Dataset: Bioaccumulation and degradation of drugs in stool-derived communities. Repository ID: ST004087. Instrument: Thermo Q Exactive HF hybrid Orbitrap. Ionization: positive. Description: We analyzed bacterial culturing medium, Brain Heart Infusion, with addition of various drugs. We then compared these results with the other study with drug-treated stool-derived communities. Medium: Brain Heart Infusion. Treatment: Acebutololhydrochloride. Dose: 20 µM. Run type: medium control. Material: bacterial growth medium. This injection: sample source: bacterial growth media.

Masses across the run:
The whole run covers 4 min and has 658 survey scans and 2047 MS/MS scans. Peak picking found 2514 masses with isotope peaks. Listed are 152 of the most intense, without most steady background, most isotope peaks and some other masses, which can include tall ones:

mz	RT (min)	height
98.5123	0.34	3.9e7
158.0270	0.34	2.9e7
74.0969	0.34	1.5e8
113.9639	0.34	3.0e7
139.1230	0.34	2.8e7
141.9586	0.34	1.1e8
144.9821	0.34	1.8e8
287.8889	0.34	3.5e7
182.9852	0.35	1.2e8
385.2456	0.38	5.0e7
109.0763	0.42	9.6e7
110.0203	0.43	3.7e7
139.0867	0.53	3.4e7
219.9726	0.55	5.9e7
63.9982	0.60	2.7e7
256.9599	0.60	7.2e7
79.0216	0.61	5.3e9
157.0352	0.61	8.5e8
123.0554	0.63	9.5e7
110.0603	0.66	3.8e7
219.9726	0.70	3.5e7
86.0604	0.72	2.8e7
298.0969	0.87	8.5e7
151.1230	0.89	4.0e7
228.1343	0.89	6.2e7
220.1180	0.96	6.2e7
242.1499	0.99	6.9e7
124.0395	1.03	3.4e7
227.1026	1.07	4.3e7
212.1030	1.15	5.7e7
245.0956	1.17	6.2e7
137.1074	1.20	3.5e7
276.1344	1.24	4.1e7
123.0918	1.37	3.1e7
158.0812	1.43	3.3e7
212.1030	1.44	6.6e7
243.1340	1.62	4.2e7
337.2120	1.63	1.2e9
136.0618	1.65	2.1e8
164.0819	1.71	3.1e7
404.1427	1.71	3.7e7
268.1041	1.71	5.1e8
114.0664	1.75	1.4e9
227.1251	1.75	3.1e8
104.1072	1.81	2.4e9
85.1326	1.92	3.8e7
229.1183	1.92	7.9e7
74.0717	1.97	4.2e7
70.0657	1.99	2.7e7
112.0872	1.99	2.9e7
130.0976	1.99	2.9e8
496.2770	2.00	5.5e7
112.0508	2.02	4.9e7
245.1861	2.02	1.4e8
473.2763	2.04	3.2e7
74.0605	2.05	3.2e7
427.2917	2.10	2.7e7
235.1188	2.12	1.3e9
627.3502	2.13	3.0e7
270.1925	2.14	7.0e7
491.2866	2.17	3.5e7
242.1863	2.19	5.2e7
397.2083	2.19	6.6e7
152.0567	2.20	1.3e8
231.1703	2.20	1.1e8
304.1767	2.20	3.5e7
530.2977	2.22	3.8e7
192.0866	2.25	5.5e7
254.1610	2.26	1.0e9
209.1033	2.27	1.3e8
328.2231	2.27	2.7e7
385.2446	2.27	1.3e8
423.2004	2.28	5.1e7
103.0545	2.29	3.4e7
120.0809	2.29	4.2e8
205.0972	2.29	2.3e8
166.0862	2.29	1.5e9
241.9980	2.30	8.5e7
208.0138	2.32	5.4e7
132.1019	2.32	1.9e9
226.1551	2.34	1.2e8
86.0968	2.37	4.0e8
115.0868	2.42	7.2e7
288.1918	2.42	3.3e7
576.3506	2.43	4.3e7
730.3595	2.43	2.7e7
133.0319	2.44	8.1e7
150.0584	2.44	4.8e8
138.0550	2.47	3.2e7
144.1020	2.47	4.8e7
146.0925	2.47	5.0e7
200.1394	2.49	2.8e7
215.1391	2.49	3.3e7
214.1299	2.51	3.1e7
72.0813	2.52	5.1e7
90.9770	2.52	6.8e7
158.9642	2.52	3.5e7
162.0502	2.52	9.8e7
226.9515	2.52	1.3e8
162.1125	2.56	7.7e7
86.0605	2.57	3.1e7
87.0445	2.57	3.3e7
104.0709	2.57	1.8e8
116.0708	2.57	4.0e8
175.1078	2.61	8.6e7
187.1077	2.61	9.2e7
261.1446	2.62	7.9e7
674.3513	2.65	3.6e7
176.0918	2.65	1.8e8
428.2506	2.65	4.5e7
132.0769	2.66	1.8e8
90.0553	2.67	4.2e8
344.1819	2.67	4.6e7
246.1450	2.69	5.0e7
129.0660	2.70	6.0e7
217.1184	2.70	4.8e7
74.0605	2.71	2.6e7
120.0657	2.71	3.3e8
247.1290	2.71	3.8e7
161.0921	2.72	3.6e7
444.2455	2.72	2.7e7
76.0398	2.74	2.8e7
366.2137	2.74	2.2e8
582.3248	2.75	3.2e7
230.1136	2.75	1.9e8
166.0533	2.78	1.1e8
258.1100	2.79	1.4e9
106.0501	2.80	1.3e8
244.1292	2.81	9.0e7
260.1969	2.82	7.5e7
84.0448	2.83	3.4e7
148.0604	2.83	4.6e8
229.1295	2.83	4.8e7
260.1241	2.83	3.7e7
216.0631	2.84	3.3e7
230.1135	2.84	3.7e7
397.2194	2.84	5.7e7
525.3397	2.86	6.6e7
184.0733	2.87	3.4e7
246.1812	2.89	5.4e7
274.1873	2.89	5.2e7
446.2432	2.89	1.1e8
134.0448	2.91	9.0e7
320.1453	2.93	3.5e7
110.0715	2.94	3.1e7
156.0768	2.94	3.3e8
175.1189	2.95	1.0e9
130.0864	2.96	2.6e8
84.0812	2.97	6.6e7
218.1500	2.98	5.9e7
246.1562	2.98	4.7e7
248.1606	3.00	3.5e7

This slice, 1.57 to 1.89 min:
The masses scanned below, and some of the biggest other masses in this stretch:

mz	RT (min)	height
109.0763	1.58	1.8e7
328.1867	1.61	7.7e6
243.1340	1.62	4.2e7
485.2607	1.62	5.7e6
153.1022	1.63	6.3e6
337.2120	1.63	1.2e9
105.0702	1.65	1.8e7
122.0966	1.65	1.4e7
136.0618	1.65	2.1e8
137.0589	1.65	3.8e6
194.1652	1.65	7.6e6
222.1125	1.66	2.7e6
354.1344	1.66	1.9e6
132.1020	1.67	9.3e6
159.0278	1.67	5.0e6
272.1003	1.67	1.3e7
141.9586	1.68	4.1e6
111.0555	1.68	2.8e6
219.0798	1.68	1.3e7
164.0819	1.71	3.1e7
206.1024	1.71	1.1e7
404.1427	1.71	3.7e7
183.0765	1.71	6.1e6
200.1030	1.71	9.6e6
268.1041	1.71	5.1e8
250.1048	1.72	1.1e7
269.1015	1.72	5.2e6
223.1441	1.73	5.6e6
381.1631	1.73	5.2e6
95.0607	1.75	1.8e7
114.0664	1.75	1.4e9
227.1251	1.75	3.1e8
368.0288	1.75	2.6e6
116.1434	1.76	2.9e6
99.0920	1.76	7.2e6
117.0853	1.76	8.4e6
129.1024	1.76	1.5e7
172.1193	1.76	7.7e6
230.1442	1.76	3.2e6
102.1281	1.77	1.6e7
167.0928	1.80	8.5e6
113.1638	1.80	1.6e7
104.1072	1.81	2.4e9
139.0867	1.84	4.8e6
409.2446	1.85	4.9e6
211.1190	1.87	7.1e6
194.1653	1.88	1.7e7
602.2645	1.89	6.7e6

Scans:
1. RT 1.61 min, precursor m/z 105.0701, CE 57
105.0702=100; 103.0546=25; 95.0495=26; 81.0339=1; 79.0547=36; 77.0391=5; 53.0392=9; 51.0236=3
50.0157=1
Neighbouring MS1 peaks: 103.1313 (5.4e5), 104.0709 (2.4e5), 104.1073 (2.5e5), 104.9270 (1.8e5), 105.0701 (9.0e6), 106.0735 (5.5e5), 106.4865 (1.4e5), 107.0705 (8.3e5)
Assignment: The ion is C8H9+.

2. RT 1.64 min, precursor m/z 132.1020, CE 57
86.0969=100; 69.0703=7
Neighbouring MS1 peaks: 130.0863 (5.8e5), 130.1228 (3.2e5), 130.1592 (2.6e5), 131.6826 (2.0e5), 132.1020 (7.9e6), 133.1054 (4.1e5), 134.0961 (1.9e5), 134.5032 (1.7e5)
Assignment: C6H14NO2+; most likely C6H13NO2 as [M+H]+. No structure assigned. Class: Carboxylic acids and derivatives.
Chance of each structure for C6H13NO2 [M+H]+:
Leucine, CC(C)CC(N)C(=O)O (0.34)
Isoleucine, CCC(C)C(N)C(=O)O (0.09)
Norleucine, CCCCC(N)C(=O)O (0.03)
not listed (0.54)
Peaks:
69.0703: C5H9+ (loss of CH5NO2)
86.0969: C5H12N+ (loss of CH2O2)

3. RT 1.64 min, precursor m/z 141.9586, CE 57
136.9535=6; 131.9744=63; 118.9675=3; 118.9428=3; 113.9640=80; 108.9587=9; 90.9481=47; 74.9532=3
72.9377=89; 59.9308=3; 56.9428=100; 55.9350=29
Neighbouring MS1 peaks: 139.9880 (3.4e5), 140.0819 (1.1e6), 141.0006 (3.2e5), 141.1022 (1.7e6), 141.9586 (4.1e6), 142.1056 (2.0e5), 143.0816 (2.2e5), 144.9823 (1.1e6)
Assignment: Likely inorganic or metal-containing ion.

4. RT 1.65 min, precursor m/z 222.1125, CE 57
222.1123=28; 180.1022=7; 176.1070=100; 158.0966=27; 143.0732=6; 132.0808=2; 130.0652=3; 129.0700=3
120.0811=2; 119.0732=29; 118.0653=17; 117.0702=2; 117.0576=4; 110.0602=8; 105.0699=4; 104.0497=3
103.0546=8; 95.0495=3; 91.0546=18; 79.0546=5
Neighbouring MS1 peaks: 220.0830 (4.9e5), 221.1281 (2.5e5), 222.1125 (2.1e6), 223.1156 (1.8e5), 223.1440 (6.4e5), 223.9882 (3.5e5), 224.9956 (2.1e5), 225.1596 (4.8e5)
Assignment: [M+H]+ of C12H15NO3; best candidate, uncertain: 2-(2-oxopropylamino)-3-phenylpropanoic acid, CC(=O)CNC(Cc1ccccc1)C(=O)O. Class: Carboxylic acids and derivatives.
Chance of each structure for C12H15NO3 [M+H]+:
2-(2-oxopropylamino)-3-phenylpropanoic acid, CC(=O)CNC(Cc1ccccc1)C(=O)O (0.65)
not listed (0.35)
Peaks:
79.0546: C6H7+
91.0546: C7H7+
103.0546: C8H7+
110.0602: C6H8NO+
118.0653: C8H8N+
119.0732: C8H9N+•
158.0966: C11H12N+ (loss of CH2O2 + H2O)
176.1070: C11H14NO+ (loss of CH2O2)
180.1022: C10H14NO2+ (loss of C2H2O)
222.1123: precursor

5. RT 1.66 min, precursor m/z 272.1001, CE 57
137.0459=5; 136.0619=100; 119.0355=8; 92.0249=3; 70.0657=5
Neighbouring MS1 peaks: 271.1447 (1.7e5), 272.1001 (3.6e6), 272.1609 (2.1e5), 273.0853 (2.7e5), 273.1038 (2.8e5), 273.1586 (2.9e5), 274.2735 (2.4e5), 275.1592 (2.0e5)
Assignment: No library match. Formula candidates: C10H18N5S2+ 0.08. By mass alone: 137.0459 C5H5N4O+, 136.0619 C5H6N5+, 119.0355 C5H3N4+.

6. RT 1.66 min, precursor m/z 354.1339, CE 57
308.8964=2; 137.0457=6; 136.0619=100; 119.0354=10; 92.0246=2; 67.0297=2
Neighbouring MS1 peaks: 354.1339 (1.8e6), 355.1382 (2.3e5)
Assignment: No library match. No formula scored well. By mass alone: 137.0457 C5H5N4O+, 136.0619 C5H6N5+, 119.0354 C5H3N4+.

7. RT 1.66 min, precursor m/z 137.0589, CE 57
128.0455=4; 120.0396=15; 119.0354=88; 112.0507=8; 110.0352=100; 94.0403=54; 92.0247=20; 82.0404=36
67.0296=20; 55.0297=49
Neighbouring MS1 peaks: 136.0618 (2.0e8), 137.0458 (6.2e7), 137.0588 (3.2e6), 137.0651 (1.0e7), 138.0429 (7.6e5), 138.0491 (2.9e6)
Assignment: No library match. No formula scored well. By mass alone: 110.0352 C4H4N3O+, 94.0403 C4H4N3+, 92.0247 C4H2N3+, 82.0404 C3H4N3+, 67.0296 C3H3N2+. The spectrum may be mixed.

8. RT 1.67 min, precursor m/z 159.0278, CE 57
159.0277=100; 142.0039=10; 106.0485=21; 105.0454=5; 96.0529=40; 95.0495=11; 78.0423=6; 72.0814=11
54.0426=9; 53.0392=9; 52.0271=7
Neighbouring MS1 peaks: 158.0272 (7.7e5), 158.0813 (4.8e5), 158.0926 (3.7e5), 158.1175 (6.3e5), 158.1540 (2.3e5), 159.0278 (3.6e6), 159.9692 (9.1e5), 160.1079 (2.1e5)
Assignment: The ion is C5H4N4NaO+. This ion alone may not settle the call.

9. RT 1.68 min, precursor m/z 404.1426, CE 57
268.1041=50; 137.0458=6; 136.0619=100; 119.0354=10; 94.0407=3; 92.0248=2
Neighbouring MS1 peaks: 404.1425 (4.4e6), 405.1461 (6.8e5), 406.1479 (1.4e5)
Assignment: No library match. Formula candidates: C15H18N9O5+ 0.66. The first would be C15H17N9O5 as [M+H]+. Assuming C15H18N9O5+: fragment formulas: 268.1041 C10H14N5O4+, 137.0458 C5H5N4O+, 136.0619 C5H6N5+, 119.0354 C5H3N4+.

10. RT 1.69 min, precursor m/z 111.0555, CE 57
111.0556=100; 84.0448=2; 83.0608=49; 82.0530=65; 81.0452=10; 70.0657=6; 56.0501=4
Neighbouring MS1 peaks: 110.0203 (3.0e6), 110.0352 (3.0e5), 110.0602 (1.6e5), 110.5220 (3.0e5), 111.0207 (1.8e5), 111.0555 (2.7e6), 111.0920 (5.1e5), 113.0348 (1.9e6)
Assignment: [M+H]+ of C5H6N2O, probably Imidazole-4-acetaldehyde, O=CCc1c[nH]cn1. Class: Azoles.
Chance of each structure for C5H6N2O [M+H]+:
Imidazole-4-acetaldehyde, O=CCc1c[nH]cn1 (0.82)
not listed (0.18)
Peaks:
56.0501: C3H6N+ (loss of C2HNO)
81.0452: C4H5N2+ (loss of CH2O)
83.0608: C4H7N2+ (loss of CO)
111.0556: precursor

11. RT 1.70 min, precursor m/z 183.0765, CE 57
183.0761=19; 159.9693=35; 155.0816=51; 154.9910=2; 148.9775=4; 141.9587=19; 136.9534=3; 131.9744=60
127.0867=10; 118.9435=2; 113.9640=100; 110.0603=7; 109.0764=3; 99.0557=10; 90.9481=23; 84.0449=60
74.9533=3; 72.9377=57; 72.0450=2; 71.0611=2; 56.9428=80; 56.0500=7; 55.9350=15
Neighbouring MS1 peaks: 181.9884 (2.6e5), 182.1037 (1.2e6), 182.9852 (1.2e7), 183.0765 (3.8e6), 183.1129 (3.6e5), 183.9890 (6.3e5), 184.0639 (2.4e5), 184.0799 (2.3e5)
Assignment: The ion is C8H11N2O3+. This ion alone may not settle the call. Some main peaks are unassigned, so the spectrum may be mixed. The spectrum may be mixed.

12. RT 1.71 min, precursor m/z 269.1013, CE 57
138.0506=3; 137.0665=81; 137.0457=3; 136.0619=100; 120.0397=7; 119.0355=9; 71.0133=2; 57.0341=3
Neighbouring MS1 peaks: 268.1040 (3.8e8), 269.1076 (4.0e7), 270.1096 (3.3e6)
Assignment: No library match. No formula scored well. By mass alone: 136.0619 C5H6N5+, 119.0355 C5H3N4+. The spectrum may be mixed.

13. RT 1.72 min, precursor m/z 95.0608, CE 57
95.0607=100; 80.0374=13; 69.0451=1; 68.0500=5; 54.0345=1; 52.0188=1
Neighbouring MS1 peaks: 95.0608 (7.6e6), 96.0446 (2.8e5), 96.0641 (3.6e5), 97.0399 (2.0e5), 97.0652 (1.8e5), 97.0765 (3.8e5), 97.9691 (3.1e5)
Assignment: C5H7N2+; most likely C5H6N2 as [M+H]+. No structure assigned.
Chance of each structure for C5H6N2 [M+H]+:
2-methylpyrazine, Cc1cnccn1 (0.30)
not listed (0.70)
Peaks:
54.0345: C3H4N+ (loss of C2H3N)
68.0500: C4H6N+ (loss of HCN)
69.0451: C3H5N2+ (loss of C2H2)
80.0374: C4H4N2+•
95.0607: precursor

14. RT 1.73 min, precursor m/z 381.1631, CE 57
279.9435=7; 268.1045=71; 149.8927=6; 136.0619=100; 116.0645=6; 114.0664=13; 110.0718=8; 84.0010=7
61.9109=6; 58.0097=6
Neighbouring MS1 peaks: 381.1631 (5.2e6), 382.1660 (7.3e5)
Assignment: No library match. No formula scored well. By mass alone: 136.0619 C5H6N5+, 114.0664 C4H8N3O+, 110.0718 C5H8N3+.

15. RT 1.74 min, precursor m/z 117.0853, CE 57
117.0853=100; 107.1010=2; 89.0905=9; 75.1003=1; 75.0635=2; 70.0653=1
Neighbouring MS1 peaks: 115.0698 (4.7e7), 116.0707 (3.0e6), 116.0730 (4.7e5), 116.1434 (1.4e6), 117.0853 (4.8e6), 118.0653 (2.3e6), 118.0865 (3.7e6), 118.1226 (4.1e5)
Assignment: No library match. No formula scored well. Neutral losses: CO to 89.0905.

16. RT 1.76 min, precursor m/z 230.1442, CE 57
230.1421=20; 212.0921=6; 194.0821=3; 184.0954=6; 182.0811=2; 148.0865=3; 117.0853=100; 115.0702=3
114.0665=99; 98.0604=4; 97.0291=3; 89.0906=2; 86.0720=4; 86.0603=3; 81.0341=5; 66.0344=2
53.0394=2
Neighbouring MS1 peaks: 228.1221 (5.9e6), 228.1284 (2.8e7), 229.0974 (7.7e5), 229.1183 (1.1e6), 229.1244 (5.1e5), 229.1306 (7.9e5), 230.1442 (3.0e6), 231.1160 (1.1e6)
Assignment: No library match. No formula scored well.

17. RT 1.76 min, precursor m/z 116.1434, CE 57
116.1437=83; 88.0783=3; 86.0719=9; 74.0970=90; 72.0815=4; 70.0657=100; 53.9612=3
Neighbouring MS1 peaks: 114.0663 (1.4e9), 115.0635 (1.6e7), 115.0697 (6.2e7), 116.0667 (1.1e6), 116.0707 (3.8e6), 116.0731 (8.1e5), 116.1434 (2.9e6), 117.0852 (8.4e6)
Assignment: C7H18N+; most likely C7H17N as [M+H]+. No structure assigned. The spectrum may be mixed.

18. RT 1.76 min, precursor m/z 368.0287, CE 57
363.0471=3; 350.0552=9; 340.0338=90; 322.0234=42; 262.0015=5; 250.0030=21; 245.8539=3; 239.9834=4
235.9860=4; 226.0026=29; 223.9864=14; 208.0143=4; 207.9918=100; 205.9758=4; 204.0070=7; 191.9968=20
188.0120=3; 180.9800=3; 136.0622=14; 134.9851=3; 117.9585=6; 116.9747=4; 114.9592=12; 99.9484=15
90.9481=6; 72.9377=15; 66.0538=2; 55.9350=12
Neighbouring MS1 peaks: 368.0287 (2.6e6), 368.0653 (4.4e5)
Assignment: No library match. No formula scored well. Neutral losses: CO to 340.0338, CH2O2 to 322.0234, C6H8O6 to 191.9968. By mass alone: 136.0622 C5H6N5+.

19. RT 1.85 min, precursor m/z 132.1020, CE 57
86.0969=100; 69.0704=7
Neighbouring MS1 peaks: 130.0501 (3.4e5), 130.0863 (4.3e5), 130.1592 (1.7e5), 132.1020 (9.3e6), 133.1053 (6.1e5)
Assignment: C6H14NO2+; most likely C6H13NO2 as [M+H]+. No structure assigned. Class: Carboxylic acids and derivatives.
Chance of each structure for C6H13NO2 [M+H]+:
Leucine, CC(C)CC(N)C(=O)O (0.29)
Norleucine, CCCCC(N)C(=O)O (0.04)
Isoleucine, CCC(C)C(N)C(=O)O (0.03)
not listed (0.64)
Peaks:
69.0704: C5H9+ (loss of CH5NO2)
86.0969: C5H12N+ (loss of CH2O2)

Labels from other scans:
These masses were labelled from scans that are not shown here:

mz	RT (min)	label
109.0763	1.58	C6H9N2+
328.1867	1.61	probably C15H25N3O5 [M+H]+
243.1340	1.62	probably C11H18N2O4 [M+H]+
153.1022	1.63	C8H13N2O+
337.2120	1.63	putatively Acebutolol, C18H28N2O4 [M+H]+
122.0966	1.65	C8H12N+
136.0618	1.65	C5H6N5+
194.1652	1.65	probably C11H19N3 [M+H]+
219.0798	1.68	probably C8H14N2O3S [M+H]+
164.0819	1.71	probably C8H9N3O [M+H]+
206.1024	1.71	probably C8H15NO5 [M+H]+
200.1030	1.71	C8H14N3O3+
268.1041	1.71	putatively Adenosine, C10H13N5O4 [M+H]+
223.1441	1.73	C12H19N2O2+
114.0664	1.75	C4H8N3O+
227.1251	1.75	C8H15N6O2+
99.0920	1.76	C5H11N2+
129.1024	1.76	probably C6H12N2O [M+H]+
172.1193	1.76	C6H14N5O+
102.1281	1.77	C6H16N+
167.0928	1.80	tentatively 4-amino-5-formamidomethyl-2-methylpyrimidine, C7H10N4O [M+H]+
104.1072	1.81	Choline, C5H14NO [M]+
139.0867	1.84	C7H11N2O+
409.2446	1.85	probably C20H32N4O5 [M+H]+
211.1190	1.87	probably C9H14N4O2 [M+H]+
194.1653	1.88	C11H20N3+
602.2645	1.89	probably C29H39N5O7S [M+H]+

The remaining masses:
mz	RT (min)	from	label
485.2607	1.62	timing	probably [2M+H]+ of the molecule that gives 243.1340 (C11H18N2O4)
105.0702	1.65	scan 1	probably C8H9+
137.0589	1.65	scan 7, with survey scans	probably an isotope peak of 136.0618
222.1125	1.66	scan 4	tentatively 2-(2-oxopropylamino)-3-phenylpropanoic acid, C12H15NO3 [M+H]+
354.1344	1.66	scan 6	unknown
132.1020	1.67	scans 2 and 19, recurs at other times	probably C6H13NO2 [M+H]+ (perhaps background, or a peak's tail)
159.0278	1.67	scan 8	probably C5H4N4NaO+
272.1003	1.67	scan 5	unknown
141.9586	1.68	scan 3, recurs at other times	probably an inorganic or metal-containing ion (perhaps background, or a peak's tail)
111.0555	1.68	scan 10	likely Imidazole-4-acetaldehyde, C5H6N2O [M+H]+
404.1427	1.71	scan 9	unknown
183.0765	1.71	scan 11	probably C8H11N2O3+ (the spectrum may be mixed)
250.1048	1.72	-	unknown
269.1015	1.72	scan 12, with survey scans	probably an isotope peak of 268.1041
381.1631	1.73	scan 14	unknown
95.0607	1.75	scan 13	probably C5H6N2 [M+H]+
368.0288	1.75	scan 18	unknown
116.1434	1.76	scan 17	probably C7H17N [M+H]+ (the spectrum may be mixed)
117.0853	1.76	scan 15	unknown
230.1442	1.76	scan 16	unknown
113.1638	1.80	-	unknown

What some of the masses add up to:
- At 1.62 min, 2 masses probably come from one molecule, C11H18N2O4: 243.1340 [M+H]+ and 485.2607 [2M+H]+.